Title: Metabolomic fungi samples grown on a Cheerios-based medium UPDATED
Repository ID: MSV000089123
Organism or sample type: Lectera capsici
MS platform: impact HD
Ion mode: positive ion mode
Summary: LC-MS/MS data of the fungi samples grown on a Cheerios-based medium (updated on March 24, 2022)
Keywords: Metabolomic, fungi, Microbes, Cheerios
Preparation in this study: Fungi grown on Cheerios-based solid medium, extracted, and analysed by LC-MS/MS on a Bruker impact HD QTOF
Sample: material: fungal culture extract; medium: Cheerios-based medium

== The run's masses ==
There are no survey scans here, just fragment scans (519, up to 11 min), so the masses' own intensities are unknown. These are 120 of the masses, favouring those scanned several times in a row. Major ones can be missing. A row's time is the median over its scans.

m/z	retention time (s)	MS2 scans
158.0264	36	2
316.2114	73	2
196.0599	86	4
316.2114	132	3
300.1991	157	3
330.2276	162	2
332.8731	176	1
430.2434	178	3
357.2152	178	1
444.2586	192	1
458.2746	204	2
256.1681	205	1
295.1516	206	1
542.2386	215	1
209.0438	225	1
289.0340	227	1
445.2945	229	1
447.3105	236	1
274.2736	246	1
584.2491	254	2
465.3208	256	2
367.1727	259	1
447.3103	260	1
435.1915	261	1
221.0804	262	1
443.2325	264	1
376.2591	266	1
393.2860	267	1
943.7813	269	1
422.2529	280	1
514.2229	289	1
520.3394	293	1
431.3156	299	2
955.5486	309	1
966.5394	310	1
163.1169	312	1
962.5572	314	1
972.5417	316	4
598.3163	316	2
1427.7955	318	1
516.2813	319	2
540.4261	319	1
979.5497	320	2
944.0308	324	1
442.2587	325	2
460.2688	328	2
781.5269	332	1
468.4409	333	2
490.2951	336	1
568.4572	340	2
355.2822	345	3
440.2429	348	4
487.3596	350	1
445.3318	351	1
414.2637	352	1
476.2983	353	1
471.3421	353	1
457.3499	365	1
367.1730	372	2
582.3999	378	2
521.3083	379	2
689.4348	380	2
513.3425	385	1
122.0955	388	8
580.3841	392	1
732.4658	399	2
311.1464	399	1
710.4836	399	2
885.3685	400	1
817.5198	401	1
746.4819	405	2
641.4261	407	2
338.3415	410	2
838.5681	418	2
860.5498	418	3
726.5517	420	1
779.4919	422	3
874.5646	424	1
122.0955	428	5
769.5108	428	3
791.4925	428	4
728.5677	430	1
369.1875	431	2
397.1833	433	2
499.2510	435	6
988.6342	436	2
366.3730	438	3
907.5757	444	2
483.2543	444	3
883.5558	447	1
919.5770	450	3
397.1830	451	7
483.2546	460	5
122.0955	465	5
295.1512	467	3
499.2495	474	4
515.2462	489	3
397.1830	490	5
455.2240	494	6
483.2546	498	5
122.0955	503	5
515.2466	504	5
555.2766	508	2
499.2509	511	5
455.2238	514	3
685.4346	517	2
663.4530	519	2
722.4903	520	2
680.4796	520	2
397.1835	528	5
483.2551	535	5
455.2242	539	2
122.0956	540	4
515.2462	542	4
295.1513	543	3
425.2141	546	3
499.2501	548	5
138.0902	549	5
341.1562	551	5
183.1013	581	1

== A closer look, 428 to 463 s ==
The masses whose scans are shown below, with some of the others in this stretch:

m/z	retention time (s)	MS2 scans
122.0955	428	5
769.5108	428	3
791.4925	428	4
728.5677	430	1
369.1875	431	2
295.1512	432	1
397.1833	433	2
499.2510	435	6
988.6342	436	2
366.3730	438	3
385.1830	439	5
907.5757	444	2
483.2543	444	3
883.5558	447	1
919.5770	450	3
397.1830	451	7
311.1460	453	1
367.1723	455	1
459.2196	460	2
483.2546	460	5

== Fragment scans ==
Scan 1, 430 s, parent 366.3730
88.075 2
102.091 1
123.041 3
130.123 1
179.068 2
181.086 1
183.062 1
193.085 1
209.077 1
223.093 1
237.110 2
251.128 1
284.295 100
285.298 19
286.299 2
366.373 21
C24H48NO+; most likely C24H47NO as [M+H]+. No structure assigned. This scan alone may not settle the call.
Possible structures for C24H47NO [M+H]+ (probability):
N-cyclohexyloctadecanamide, CCCCCCCCCCCCCCCCCC(=O)NC1CCCCC1, p=0.33
none of these, p=0.67
Peak formulas, by exact mass:
284.295 = C18H38NO+ loss of C6H10
366.373 = precursor

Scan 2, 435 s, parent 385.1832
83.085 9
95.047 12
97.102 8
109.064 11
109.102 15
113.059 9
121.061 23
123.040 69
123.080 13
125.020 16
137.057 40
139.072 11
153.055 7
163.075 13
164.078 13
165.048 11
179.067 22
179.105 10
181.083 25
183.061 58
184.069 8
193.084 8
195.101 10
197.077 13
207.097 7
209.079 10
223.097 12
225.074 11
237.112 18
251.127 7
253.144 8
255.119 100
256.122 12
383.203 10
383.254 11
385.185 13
Tentative composition C17H30NaO8+.
Peak formulas, by exact mass:
83.085 = C6H11+
95.047 = C4H8NaO+
97.102 = C7H13+
109.064 = C7H9O+
113.059 = C6H9O2+
121.061 = C6H10NaO+
125.020 = C4H6NaO3+
139.072 = C6H12NaO2+
153.055 = C8H9O3+
163.075 = C10H11O2+
179.067 = C8H12NaO3+
179.105 = C11H15O2+
183.061 = C7H12NaO4+
193.084 = C11H13O3+
195.101 = C11H15O3+
197.077 = C8H14NaO4+
207.097 = C10H16NaO3+
225.074 = C9H14NaO5+
251.127 = C14H19O4+
255.119 = C11H20NaO5+
385.185 = precursor

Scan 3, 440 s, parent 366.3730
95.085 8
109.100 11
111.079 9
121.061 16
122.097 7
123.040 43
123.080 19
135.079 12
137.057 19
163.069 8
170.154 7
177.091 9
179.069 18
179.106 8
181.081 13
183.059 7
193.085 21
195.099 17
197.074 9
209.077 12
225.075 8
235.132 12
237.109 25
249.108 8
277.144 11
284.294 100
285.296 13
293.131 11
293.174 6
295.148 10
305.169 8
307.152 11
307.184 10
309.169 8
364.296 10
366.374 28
Tentative composition C24H48NO+. Some main peaks are unassigned, so the spectrum may be mixed.

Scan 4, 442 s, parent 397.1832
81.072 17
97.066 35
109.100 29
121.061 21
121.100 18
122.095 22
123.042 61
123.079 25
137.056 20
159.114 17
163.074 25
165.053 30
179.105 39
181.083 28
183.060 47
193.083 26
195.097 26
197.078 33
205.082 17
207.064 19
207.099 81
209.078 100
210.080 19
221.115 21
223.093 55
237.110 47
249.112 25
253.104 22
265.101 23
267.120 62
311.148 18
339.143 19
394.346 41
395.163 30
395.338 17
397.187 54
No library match. Ranked ion formulas (unconfirmed): C18H30NaO8+, score 0.08. Fragments with one fitting formula: 121.100 C9H13+.

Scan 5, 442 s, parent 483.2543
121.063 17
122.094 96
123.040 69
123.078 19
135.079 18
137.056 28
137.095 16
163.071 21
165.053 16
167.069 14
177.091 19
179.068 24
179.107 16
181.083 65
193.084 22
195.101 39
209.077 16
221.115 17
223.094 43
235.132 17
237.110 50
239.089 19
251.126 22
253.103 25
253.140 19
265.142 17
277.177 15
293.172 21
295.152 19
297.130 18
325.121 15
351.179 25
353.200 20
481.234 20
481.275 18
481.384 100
Tentative composition C23H40NaO9+. This scan alone may not settle the call.
Peak formulas, by exact mass:
121.063 = C8H9O+
135.079 = C9H11O+
137.095 = C9H13O+
163.071 = C8H12NaO2+
165.053 = C9H9O3+
167.069 = C9H11O3+
179.068 = C8H12NaO3+
195.101 = C11H15O3+
235.132 = C14H19O3+
253.103 = C11H18NaO5+
265.142 = C15H21O4+
295.152 = C16H23O5+
325.121 = C14H22NaO7+

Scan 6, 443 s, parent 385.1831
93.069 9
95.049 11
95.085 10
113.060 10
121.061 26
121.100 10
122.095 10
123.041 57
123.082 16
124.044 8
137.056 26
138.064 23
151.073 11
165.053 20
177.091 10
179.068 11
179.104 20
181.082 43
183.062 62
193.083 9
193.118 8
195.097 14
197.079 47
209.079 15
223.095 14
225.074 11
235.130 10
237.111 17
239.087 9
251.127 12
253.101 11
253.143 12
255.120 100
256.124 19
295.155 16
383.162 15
Tentative composition C17H30NaO8+.
Peak formulas, by exact mass:
93.069 = C7H9+
95.049 = C6H7O+
95.085 = C7H11+
121.061 = C6H10NaO+
121.100 = C9H13+
151.073 = C7H12NaO2+
165.053 = C9H9O3+
177.091 = C11H13O2+
179.068 = C8H12NaO3+
179.104 = C9H16NaO2+
183.062 = C7H12NaO4+
193.083 = C9H14NaO3+
193.118 = C10H18NaO2+
195.097 = C9H16NaO3+
235.130 = C12H20NaO3+
239.087 = C10H16NaO5+
251.127 = C14H19O4+
253.101 = C11H18NaO5+
253.143 = C14H21O4+

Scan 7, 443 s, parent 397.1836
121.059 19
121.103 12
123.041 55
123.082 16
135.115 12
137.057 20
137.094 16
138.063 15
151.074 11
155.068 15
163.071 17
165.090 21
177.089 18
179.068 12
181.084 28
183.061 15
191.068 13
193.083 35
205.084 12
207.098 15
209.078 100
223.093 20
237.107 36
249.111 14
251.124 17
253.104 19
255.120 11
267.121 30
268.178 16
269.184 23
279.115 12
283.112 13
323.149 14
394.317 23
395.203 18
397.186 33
C18H30NaO8+; most likely C18H30O8 as [M+Na]+. No structure assigned. This scan alone may not settle the call.
Peak formulas, by exact mass:
135.115 = C10H15+
137.094 = C7H14NaO+
151.074 = C9H11O2+
155.068 = C6H12NaO3+
165.090 = C10H13O2+
177.089 = C11H13O2+
183.061 = C7H12NaO4+
191.068 = C11H11O3+
193.083 = C9H14NaO3+
207.098 = C10H16NaO3+
223.093 = C10H16NaO4+
251.124 = C12H20NaO4+
253.104 = C11H18NaO5+
267.121 = C14H19O5+
283.112 = C12H20NaO6+
323.149 = C17H23O6+

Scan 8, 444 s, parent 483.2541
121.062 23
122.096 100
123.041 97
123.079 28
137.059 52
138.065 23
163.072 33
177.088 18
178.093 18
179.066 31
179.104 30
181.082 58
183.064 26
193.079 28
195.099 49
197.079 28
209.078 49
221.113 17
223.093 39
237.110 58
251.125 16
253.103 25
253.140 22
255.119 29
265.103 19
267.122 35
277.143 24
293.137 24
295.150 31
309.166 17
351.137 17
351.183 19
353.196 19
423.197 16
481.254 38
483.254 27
Tentative composition C23H40NaO9+. This scan alone may not settle the call.
Peak formulas, by exact mass:
121.062 = C6H10NaO+
163.072 = C8H12NaO2+
177.088 = C9H14NaO2+
179.066 = C8H12NaO3+
179.104 = C9H16NaO2+
183.064 = C9H11O4+
195.099 = C9H16NaO3+
197.079 = C10H13O4+
221.113 = C11H18NaO3+
223.093 = C10H16NaO4+
253.103 = C11H18NaO5+
253.140 = C12H22NaO4+
255.119 = C11H20NaO5+
267.122 = C14H19O5+
295.150 = C14H24NaO5+
351.137 = C16H24NaO7+
353.196 = C19H29O6+
423.197 = C20H32NaO8+ loss of C3H8O
483.254 = precursor

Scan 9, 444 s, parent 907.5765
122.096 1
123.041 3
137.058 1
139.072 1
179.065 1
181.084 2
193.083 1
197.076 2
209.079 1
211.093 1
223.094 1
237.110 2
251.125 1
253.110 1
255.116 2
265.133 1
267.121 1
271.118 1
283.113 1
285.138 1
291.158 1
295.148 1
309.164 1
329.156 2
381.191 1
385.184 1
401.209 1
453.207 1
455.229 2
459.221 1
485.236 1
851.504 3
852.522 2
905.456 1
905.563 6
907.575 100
C48H84NaO14+; most likely C48H84O14 as [M+Na]+. No structure assigned.
Possible structures for C48H84O14 [M+Na]+ (probability):
Alborixin, CCC1OC(C2(C)CC(C)C(O)(C3(C)CCC(C(O)C4(O)OC(CC5(O)OC(C(C)C(O)CC6OC(C(C)C(=O)O)C(C)CC6C)CCC5C)C(C)CC4C)O3)O2)CCC1(C)O, p=0.43
CCC1OC(C2(C)CC(C)C(O)(C3(C)CCC(C(OC)C4(O)OC(CC5(O)OC(C(C)C(O)CC6CCC(C)C(C(C)C(=O)O)O6)CCC5C)C(C)CC4C)O3)O2)CCC1(C)O, p=0.15
none of these, p=0.42
Peak formulas, by exact mass:
139.072 = C6H12NaO2+
211.093 = C9H16NaO4+
255.116 = C20H15+
271.118 = C13H19O6+
283.113 = C12H20NaO6+
291.158 = C17H23O4+
295.148 = C23H19+
381.191 = C20H29O7+
385.184 = C19H29O8+
851.504 = C44H76NaO14+ loss of C4H8
852.522 = C44H77NaO14+•
907.575 = precursor

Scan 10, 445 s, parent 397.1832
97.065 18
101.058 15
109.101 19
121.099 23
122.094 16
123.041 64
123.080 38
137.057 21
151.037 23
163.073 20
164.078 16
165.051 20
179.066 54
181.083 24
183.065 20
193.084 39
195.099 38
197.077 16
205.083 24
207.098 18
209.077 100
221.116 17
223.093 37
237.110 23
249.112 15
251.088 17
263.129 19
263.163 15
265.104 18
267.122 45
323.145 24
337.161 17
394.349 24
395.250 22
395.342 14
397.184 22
C18H30NaO8+; most likely C18H30O8 as [M+Na]+. No structure assigned. This scan alone may not settle the call.
Peak formulas, by exact mass:
97.065 = C6H9O+
101.058 = C5H9O2+
109.101 = C8H13+
151.037 = C8H7O3+
163.073 = C8H12NaO2+
165.051 = C7H10NaO3+
179.066 = C8H12NaO3+
183.065 = C9H11O4+
193.084 = C11H13O3+
195.099 = C9H16NaO3+
197.077 = C8H14NaO4+
207.098 = C10H16NaO3+
221.116 = C13H17O3+
223.093 = C10H16NaO4+
251.088 = C11H16NaO5+
263.163 = C16H23O3+
265.104 = C12H18NaO5+
267.122 = C14H19O5+
337.161 = C16H26NaO6+ loss of C2H4O2
397.184 = precursor

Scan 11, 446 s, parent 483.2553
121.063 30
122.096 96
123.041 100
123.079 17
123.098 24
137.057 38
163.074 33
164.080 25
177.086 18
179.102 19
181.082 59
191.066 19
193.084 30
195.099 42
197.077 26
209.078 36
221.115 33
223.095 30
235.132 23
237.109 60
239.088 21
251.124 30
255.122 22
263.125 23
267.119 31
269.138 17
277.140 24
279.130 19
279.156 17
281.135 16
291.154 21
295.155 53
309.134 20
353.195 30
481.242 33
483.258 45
Tentative composition C23H40NaO9+. This scan alone may not settle the call.
Peak formulas, by exact mass:
121.063 = C6H10NaO+
163.074 = C10H11O2+
179.102 = C9H16NaO2+
191.066 = C9H12NaO3+
197.077 = C8H14NaO4+
223.095 = C12H15O4+
235.132 = C14H19O3+
239.088 = C10H16NaO5+
251.124 = C12H20NaO4+
255.122 = C13H19O5+
267.119 = C12H20NaO5+
269.138 = C14H21O5+
277.140 = C14H22NaO4+
291.154 = C15H24NaO4+
295.155 = C16H23O5+
353.195 = C19H29O6+
483.258 = precursor

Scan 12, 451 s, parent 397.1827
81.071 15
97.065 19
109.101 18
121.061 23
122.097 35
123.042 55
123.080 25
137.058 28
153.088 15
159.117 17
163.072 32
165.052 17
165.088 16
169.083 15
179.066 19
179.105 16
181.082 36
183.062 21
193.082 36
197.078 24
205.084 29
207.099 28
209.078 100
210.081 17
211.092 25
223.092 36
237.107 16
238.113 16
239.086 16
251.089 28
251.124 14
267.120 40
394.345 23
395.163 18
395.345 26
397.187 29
C18H30NaO8+; most likely C18H30O8 as [M+Na]+. No structure assigned. This scan alone may not settle the call.
Peak formulas, by exact mass:
109.101 = C8H13+
121.061 = C6H10NaO+
153.088 = C7H14NaO2+
159.117 = C12H15+
163.072 = C8H12NaO2+
165.052 = C7H10NaO3+
165.088 = C8H14NaO2+
169.083 = C7H14NaO3+
179.066 = C8H12NaO3+
179.105 = C11H15O2+
183.062 = C7H12NaO4+
193.082 = C9H14NaO3+
197.078 = C8H14NaO4+
205.084 = C12H13O3+
207.099 = C10H16NaO3+
211.092 = C9H16NaO4+
223.092 = C10H16NaO4+
239.086 = C10H16NaO5+
251.089 = C11H16NaO5+
251.124 = C12H20NaO4+

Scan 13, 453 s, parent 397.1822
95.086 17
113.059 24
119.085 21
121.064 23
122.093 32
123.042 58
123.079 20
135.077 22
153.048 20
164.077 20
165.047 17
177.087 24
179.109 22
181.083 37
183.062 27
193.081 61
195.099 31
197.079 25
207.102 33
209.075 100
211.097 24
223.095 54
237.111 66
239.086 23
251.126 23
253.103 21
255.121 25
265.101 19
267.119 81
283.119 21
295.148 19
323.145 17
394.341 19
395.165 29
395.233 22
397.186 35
Tentatively fluticasone 17beta-carboxylic acid, CC1CC2C3CC(F)C4=CC(=O)C=CC4(C)C3(F)C(O)CC2(C)C1(O)C(=O)O (C21H26F2O5, [M+H]+).
Possible structures for C21H26F2O5 [M+H]+ (probability):
fluticasone 17beta-carboxylic acid, CC1CC2C3CC(F)C4=CC(=O)C=CC4(C)C3(F)C(O)CC2(C)C1(O)C(=O)O, p=0.50
none of these, p=0.50
Peak formulas, by exact mass:
95.086 = C7H11+
113.059 = C6H9O2+
119.085 = C9H11+
121.064 = C8H9O+
193.081 = C12H11F2+
195.099 = C11H15O3+
207.102 = C9H16FO4+
239.086 = C13H13F2O2+
253.103 = C14H15F2O2+
255.121 = C13H19O5+
323.145 = C18H21F2O3+ loss of C3H6O2

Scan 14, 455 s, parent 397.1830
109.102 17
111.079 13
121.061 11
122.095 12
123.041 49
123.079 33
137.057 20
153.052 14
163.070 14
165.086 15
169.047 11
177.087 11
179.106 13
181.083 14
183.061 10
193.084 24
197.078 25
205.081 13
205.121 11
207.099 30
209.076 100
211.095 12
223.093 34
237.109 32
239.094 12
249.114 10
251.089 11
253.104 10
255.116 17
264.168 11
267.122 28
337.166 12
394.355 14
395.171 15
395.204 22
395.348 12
C18H30NaO8+; most likely C18H30O8 as [M+Na]+. No structure assigned. This scan alone may not settle the call.
Peak formulas, by exact mass:
111.079 = C7H11O+
121.061 = C6H10NaO+
153.052 = C6H10NaO3+
169.047 = C6H10NaO4+
177.087 = C9H14NaO2+
179.106 = C11H15O2+
183.061 = C7H12NaO4+
193.084 = C11H13O3+
205.081 = C10H14NaO3+
205.121 = C13H17O2+
211.095 = C11H15O4+
223.093 = C10H16NaO4+
251.089 = C11H16NaO5+
267.122 = C14H19O5+

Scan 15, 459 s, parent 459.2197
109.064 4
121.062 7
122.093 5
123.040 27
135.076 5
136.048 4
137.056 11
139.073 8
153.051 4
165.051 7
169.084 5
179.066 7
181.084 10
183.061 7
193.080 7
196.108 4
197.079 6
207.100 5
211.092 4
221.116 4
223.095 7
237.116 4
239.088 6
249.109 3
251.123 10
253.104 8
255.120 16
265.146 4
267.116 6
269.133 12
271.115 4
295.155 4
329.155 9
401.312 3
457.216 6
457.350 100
Probably not a sample metabolite as such: magnesium adduct ion, MgC16H38N3O8Cl+.

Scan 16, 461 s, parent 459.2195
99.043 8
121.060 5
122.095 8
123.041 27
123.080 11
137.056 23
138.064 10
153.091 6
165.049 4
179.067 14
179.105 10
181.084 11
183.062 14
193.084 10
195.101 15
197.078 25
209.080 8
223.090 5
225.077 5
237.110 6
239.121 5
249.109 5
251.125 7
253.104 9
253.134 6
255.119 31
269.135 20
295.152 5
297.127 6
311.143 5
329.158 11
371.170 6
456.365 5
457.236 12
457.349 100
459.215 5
Probably not a sample metabolite as such: magnesium adduct ion, MgC16H38N3O8Cl+.

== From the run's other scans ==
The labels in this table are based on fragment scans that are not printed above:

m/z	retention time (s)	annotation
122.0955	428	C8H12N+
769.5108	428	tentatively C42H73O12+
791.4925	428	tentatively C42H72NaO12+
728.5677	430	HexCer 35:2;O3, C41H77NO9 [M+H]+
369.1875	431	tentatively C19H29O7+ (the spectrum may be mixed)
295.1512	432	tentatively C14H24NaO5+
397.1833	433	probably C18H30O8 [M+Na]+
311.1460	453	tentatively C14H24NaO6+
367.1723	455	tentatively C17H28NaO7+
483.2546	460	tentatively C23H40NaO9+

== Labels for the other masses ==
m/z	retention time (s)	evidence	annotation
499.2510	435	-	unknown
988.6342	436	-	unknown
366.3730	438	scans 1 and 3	probably C24H47NO [M+H]+
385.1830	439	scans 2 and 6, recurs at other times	tentatively C17H30NaO8+ (perhaps background, or a peak's tail)
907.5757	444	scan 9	probably C48H84O14 [M+Na]+
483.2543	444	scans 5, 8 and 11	tentatively C23H40NaO9+
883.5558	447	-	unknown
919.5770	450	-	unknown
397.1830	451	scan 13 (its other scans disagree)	tentatively fluticasone 17beta-carboxylic acid, C21H26F2O5 [M+H]+
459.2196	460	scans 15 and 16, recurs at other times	probably a magnesium adduct ion (perhaps background, or a peak's tail)